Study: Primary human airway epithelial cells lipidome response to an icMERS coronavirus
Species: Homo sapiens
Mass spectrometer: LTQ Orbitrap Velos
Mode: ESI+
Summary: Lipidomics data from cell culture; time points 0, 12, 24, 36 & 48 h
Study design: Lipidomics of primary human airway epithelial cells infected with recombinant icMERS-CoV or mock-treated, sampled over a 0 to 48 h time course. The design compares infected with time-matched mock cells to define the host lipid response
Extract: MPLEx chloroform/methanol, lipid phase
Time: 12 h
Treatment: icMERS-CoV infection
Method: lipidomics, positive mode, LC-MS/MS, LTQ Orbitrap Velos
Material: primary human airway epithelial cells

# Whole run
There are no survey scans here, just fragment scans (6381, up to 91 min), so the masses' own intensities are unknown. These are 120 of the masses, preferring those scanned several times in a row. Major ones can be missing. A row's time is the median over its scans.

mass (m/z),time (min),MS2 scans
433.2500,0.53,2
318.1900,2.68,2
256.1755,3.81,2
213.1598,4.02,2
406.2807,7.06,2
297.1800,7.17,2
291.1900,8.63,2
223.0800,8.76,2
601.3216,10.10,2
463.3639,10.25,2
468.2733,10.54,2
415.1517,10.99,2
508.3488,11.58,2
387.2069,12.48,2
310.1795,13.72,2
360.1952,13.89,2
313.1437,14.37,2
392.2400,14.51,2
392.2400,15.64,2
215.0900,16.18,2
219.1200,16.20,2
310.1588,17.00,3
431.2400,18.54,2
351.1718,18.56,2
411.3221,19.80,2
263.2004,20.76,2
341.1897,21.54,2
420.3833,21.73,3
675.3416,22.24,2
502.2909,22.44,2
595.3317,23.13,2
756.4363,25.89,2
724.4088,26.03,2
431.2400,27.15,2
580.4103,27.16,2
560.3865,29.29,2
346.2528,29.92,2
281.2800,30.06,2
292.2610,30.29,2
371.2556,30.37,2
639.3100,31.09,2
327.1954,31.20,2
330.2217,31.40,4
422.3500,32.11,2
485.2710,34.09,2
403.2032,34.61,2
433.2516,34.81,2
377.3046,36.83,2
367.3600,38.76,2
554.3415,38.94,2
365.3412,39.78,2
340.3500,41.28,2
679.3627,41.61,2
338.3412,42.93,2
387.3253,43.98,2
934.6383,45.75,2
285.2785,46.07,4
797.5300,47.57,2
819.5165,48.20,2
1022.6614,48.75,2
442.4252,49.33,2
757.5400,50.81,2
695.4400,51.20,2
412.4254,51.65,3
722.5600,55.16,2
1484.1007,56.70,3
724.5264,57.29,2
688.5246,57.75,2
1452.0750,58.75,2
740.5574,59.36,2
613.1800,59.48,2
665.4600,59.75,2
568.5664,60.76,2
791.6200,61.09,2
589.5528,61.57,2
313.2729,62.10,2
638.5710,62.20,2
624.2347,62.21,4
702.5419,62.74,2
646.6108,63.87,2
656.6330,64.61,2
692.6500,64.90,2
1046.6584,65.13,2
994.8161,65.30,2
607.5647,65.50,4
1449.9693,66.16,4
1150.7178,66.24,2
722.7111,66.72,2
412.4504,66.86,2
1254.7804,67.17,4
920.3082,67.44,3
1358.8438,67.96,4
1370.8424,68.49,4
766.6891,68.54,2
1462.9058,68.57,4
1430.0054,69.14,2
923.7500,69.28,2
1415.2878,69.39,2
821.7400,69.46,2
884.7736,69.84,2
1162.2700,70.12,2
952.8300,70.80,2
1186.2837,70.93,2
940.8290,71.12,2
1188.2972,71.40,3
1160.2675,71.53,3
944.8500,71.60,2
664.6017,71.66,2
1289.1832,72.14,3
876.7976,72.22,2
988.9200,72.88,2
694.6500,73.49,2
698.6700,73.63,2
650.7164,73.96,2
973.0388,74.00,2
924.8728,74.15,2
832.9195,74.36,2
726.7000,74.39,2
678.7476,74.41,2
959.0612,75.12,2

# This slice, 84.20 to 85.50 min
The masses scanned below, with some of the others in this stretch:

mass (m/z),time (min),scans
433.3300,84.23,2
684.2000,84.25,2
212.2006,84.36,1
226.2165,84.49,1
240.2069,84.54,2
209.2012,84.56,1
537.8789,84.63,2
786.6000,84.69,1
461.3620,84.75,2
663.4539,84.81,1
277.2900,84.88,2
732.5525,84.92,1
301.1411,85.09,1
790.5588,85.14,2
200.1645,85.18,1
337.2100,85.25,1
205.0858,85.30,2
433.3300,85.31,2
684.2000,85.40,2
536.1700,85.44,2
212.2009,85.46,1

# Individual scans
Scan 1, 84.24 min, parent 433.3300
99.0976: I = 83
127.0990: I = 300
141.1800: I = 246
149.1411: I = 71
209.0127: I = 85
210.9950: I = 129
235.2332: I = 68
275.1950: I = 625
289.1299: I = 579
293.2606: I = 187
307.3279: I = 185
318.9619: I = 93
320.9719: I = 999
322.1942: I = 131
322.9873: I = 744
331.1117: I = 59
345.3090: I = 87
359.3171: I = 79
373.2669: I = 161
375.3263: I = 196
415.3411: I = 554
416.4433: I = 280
Best ion formula, uncertain: C27H45O4+. Much of the strong signal is not assigned to this ion.

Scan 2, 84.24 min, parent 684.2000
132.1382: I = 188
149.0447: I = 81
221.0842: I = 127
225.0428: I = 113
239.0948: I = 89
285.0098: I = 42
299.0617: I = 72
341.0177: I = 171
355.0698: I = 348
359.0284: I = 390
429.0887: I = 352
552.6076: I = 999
Reads as siloxane background ion.

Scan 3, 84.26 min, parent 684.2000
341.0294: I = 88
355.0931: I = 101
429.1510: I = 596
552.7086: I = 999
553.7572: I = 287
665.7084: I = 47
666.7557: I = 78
Reads as siloxane background ion. This scan alone may not settle the call.

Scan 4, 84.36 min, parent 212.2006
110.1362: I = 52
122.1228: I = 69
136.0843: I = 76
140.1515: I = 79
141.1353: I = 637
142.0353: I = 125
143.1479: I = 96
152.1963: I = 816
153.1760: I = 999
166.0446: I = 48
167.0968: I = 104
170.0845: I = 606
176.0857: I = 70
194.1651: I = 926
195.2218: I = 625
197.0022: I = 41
Best ion formula, uncertain: C13H26NO+. Much of the strong signal is not assigned to this ion.

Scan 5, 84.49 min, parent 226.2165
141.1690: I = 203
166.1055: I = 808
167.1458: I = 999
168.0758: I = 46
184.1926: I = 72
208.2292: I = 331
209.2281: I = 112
Best ion formula, uncertain: C14H28NO+. This scan alone may not settle the call. Much of the strong signal is not assigned to this ion.

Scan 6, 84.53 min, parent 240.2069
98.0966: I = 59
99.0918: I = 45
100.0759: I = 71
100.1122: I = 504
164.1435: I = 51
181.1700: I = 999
Formula only (level 4): C13H25N3O, [M+H]+.
Peak formulas, by exact mass: 181.1700: C11H21N2+; 164.1435: C11H18N+; 100.1122: C6H14N+; 100.0759: C5H10NO+; 99.0918: C5H11N2+; 98.0966: C6H12N+

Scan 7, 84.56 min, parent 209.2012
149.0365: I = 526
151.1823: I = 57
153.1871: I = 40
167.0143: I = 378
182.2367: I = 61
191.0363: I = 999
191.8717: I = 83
Best ion formula, uncertain: C13H25N2+. This scan alone may not settle the call. Much of the strong signal is not assigned to this ion.

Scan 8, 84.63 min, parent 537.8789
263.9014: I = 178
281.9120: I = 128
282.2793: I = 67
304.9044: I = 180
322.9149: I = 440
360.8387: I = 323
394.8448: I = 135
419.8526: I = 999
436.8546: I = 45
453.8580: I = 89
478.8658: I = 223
Reads as inorganic or metal-containing ion.

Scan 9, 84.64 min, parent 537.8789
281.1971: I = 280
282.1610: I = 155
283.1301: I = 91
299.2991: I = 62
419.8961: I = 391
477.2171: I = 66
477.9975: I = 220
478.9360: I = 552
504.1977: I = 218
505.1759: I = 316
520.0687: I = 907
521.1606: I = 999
Reads as inorganic or metal-containing ion. This scan alone may not settle the call.

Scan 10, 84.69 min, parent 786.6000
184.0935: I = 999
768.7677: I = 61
Best ion formula, uncertain: C44H85NO8P+. This scan alone may not settle the call.

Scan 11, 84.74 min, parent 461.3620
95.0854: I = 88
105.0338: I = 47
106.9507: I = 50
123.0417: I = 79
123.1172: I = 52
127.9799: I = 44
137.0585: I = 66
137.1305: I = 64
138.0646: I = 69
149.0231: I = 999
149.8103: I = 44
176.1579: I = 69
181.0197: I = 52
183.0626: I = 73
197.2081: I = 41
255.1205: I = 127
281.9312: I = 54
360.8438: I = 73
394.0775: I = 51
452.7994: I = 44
Ion C29H49O4+, likely [M+H]+ of C29H48O4; structure open. Likely class: Benzene and substituted derivatives. This scan alone may not settle the call.
Peak formulas, by exact mass: 149.0231: C8H5O3+; 123.1172: C9H15+; 105.0338: C7H5O+; 95.0854: C7H11+
Chance of each structure for C29H48O4 [M+H]+: 1-O-decyl 2-O-undecyl benzene-1,2-dicarboxylate, CCCCCCCCCCCOC(=O)c1ccccc1C(=O)OCCCCCCCCCC (0.11); 2-henicosoxycarbonylbenzoic acid, CCCCCCCCCCCCCCCCCCCCCOC(=O)c1ccccc1C(=O)O (0.10); something else (0.79)

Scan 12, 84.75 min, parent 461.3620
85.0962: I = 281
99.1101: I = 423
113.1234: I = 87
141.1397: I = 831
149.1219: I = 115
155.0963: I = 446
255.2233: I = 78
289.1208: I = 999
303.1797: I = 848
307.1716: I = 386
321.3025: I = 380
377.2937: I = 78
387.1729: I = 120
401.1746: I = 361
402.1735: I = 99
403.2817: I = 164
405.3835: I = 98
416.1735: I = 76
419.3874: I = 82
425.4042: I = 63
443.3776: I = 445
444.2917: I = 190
Best ion formula, uncertain: C29H49O4+. This scan alone may not settle the call. Much of the strong signal is not assigned to this ion.

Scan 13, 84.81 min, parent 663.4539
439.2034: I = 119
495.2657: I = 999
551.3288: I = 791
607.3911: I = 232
Likely Tris(2,4-di-tert-butylphenyl)phosphate, CC(C)(C)c1ccc(OP(=O)(Oc2ccc(C(C)(C)C)cc2C(C)(C)C)Oc2ccc(C(C)(C)C)cc2C(C)(C)C)c(C(C)(C)C)c1 (C42H63O4P, [M+H]+).
Peak formulas, by exact mass: 607.3911: C38H56O4P+; 551.3288: C34H48O4P+; 495.2657: C30H40O4P+; 439.2034: C26H32O4P+
Chance of each structure for C42H63O4P [M+H]+: Tris(2,4-di-tert-butylphenyl)phosphate, CC(C)(C)c1ccc(OP(=O)(Oc2ccc(C(C)(C)C)cc2C(C)(C)C)Oc2ccc(C(C)(C)C)cc2C(C)(C)C)c(C(C)(C)C)c1 (0.80); tris(3,5-ditert-butylphenyl) phosphate, CC(C)(C)c1cc(OP(=O)(Oc2cc(C(C)(C)C)cc(C(C)(C)C)c2)Oc2cc(C(C)(C)C)cc(C(C)(C)C)c2)cc(C(C)(C)C)c1 (0.04); something else (0.16)

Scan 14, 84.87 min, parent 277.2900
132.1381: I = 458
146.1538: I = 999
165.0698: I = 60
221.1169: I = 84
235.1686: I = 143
No confident formula. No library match.

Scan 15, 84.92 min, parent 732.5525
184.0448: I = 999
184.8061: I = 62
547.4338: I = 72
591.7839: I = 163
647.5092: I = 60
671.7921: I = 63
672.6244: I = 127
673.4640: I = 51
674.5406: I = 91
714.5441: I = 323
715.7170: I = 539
Best ion formula, uncertain: C40H79NO8P+.

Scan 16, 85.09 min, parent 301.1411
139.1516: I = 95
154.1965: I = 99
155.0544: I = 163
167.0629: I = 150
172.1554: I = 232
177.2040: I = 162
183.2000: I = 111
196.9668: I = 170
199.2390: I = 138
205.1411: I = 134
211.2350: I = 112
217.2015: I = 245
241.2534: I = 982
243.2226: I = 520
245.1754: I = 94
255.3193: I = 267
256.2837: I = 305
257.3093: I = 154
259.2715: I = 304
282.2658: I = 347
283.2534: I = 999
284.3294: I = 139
No confident formula. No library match.

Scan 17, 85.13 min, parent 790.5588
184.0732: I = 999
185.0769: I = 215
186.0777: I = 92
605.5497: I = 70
Ion C42H81NO10P+, likely [M+H]+ of C42H80NO10P; structure open. Likely class: Glycerophospholipids.
Peak formulas, by exact mass: 605.5497: C39H73O4+; 184.0732: C5H15NO4P+

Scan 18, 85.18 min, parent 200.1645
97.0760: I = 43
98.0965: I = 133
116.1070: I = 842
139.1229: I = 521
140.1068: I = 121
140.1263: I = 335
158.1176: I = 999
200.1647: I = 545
Ion C11H22NO2+, likely [M+H]+ of C11H21NO2; structure open.
Peak formulas, by exact mass: 200.1647: C11H22NO2+ precursor; 158.1176: C8H16NO2+; 140.1068: C8H14NO+; 116.1070: C6H14NO+; 98.0965: C6H12N+

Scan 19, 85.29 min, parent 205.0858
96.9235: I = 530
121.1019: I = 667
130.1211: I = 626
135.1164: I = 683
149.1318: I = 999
Best ion formula, uncertain: C12H13O3+. This scan alone may not settle the call.

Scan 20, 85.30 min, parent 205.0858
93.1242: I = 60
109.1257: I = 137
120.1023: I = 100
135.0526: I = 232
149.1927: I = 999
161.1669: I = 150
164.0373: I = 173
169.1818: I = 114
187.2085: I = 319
Best ion formula, uncertain: C12H13O3+. This scan alone may not settle the call. Much of the strong signal is not assigned to this ion.

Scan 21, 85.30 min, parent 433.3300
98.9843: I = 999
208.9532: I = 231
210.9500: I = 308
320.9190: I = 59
Best ion formula, uncertain: C27H45O4+. This scan alone may not settle the call. Much of the strong signal is not assigned to this ion.

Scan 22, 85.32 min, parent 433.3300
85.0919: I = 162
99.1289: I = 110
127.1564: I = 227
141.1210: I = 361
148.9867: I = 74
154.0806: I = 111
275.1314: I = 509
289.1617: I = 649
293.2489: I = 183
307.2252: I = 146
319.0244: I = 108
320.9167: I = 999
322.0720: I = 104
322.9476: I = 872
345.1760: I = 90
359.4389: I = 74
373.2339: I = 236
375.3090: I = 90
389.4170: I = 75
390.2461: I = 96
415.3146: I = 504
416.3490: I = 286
Best ion formula, uncertain: C27H45O4+. Much of the strong signal is not assigned to this ion.

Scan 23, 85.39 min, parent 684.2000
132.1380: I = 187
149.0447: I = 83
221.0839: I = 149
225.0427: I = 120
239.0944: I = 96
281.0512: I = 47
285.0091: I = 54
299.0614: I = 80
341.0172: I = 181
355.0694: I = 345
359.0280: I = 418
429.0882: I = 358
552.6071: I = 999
Reads as siloxane background ion.

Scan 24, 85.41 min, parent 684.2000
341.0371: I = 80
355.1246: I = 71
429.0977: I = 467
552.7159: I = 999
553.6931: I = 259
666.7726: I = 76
Reads as siloxane background ion. This scan alone may not settle the call.

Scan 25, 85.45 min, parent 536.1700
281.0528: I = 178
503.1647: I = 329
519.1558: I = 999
Reads as siloxane background ion. This scan alone may not settle the call.

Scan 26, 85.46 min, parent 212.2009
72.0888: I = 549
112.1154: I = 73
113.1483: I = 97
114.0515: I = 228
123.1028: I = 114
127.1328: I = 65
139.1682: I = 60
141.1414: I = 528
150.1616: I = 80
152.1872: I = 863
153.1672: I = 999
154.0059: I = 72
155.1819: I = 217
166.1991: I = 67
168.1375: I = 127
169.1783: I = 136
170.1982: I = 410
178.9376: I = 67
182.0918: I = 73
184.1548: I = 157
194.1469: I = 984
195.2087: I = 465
Best ion formula, uncertain: C13H26NO+. This scan alone may not settle the call. Much of the strong signal is not assigned to this ion.

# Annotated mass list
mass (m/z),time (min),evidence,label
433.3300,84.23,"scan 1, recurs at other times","tentatively C27H45O4+ (the spectrum may be mixed) (perhaps background, or a peak's tail)"
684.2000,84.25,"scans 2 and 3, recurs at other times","probably a siloxane background ion (perhaps background, or a peak's tail)"
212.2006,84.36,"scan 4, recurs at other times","tentatively C13H26NO+ (the spectrum may be mixed) (perhaps background, or a peak's tail)"
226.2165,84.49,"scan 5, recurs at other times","tentatively C14H28NO+ (the spectrum may be mixed) (perhaps background, or a peak's tail)"
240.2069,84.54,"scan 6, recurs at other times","probably C13H25N3O [M+H]+ (perhaps background, or a peak's tail)"
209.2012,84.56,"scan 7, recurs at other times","tentatively C13H25N2+ (the spectrum may be mixed) (perhaps background, or a peak's tail)"
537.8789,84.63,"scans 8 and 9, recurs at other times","probably an inorganic or metal-containing ion (perhaps background, or a peak's tail)"
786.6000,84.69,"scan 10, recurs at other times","tentatively C44H85NO8P+ (perhaps background, or a peak's tail)"
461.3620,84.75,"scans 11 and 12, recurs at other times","probably C29H48O4 [M+H]+ (perhaps background, or a peak's tail)"
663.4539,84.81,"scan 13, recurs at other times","likely Tris(2,4-di-tert-butylphenyl)phosphate, C42H63O4P [M+H]+, usually a lab contaminant (perhaps background, or a peak's tail)"
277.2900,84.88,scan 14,not assigned
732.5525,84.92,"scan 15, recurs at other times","tentatively C40H79NO8P+ (perhaps background, or a peak's tail)"
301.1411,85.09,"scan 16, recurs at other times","not assigned (perhaps background, or a peak's tail)"
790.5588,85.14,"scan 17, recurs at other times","probably C42H80NO10P [M+H]+ (perhaps background, or a peak's tail)"
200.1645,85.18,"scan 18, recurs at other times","probably C11H21NO2 [M+H]+ (perhaps background, or a peak's tail)"
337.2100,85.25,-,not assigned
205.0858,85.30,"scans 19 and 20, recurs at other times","tentatively C12H13O3+ (perhaps background, or a peak's tail)"
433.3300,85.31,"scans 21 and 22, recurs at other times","tentatively C27H45O4+ (the spectrum may be mixed) (perhaps background, or a peak's tail)"
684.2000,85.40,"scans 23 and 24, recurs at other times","probably a siloxane background ion (perhaps background, or a peak's tail)"
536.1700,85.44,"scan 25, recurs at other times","probably a siloxane background ion (perhaps background, or a peak's tail)"
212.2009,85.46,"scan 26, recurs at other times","tentatively C13H26NO+ (the spectrum may be mixed) (perhaps background, or a peak's tail)"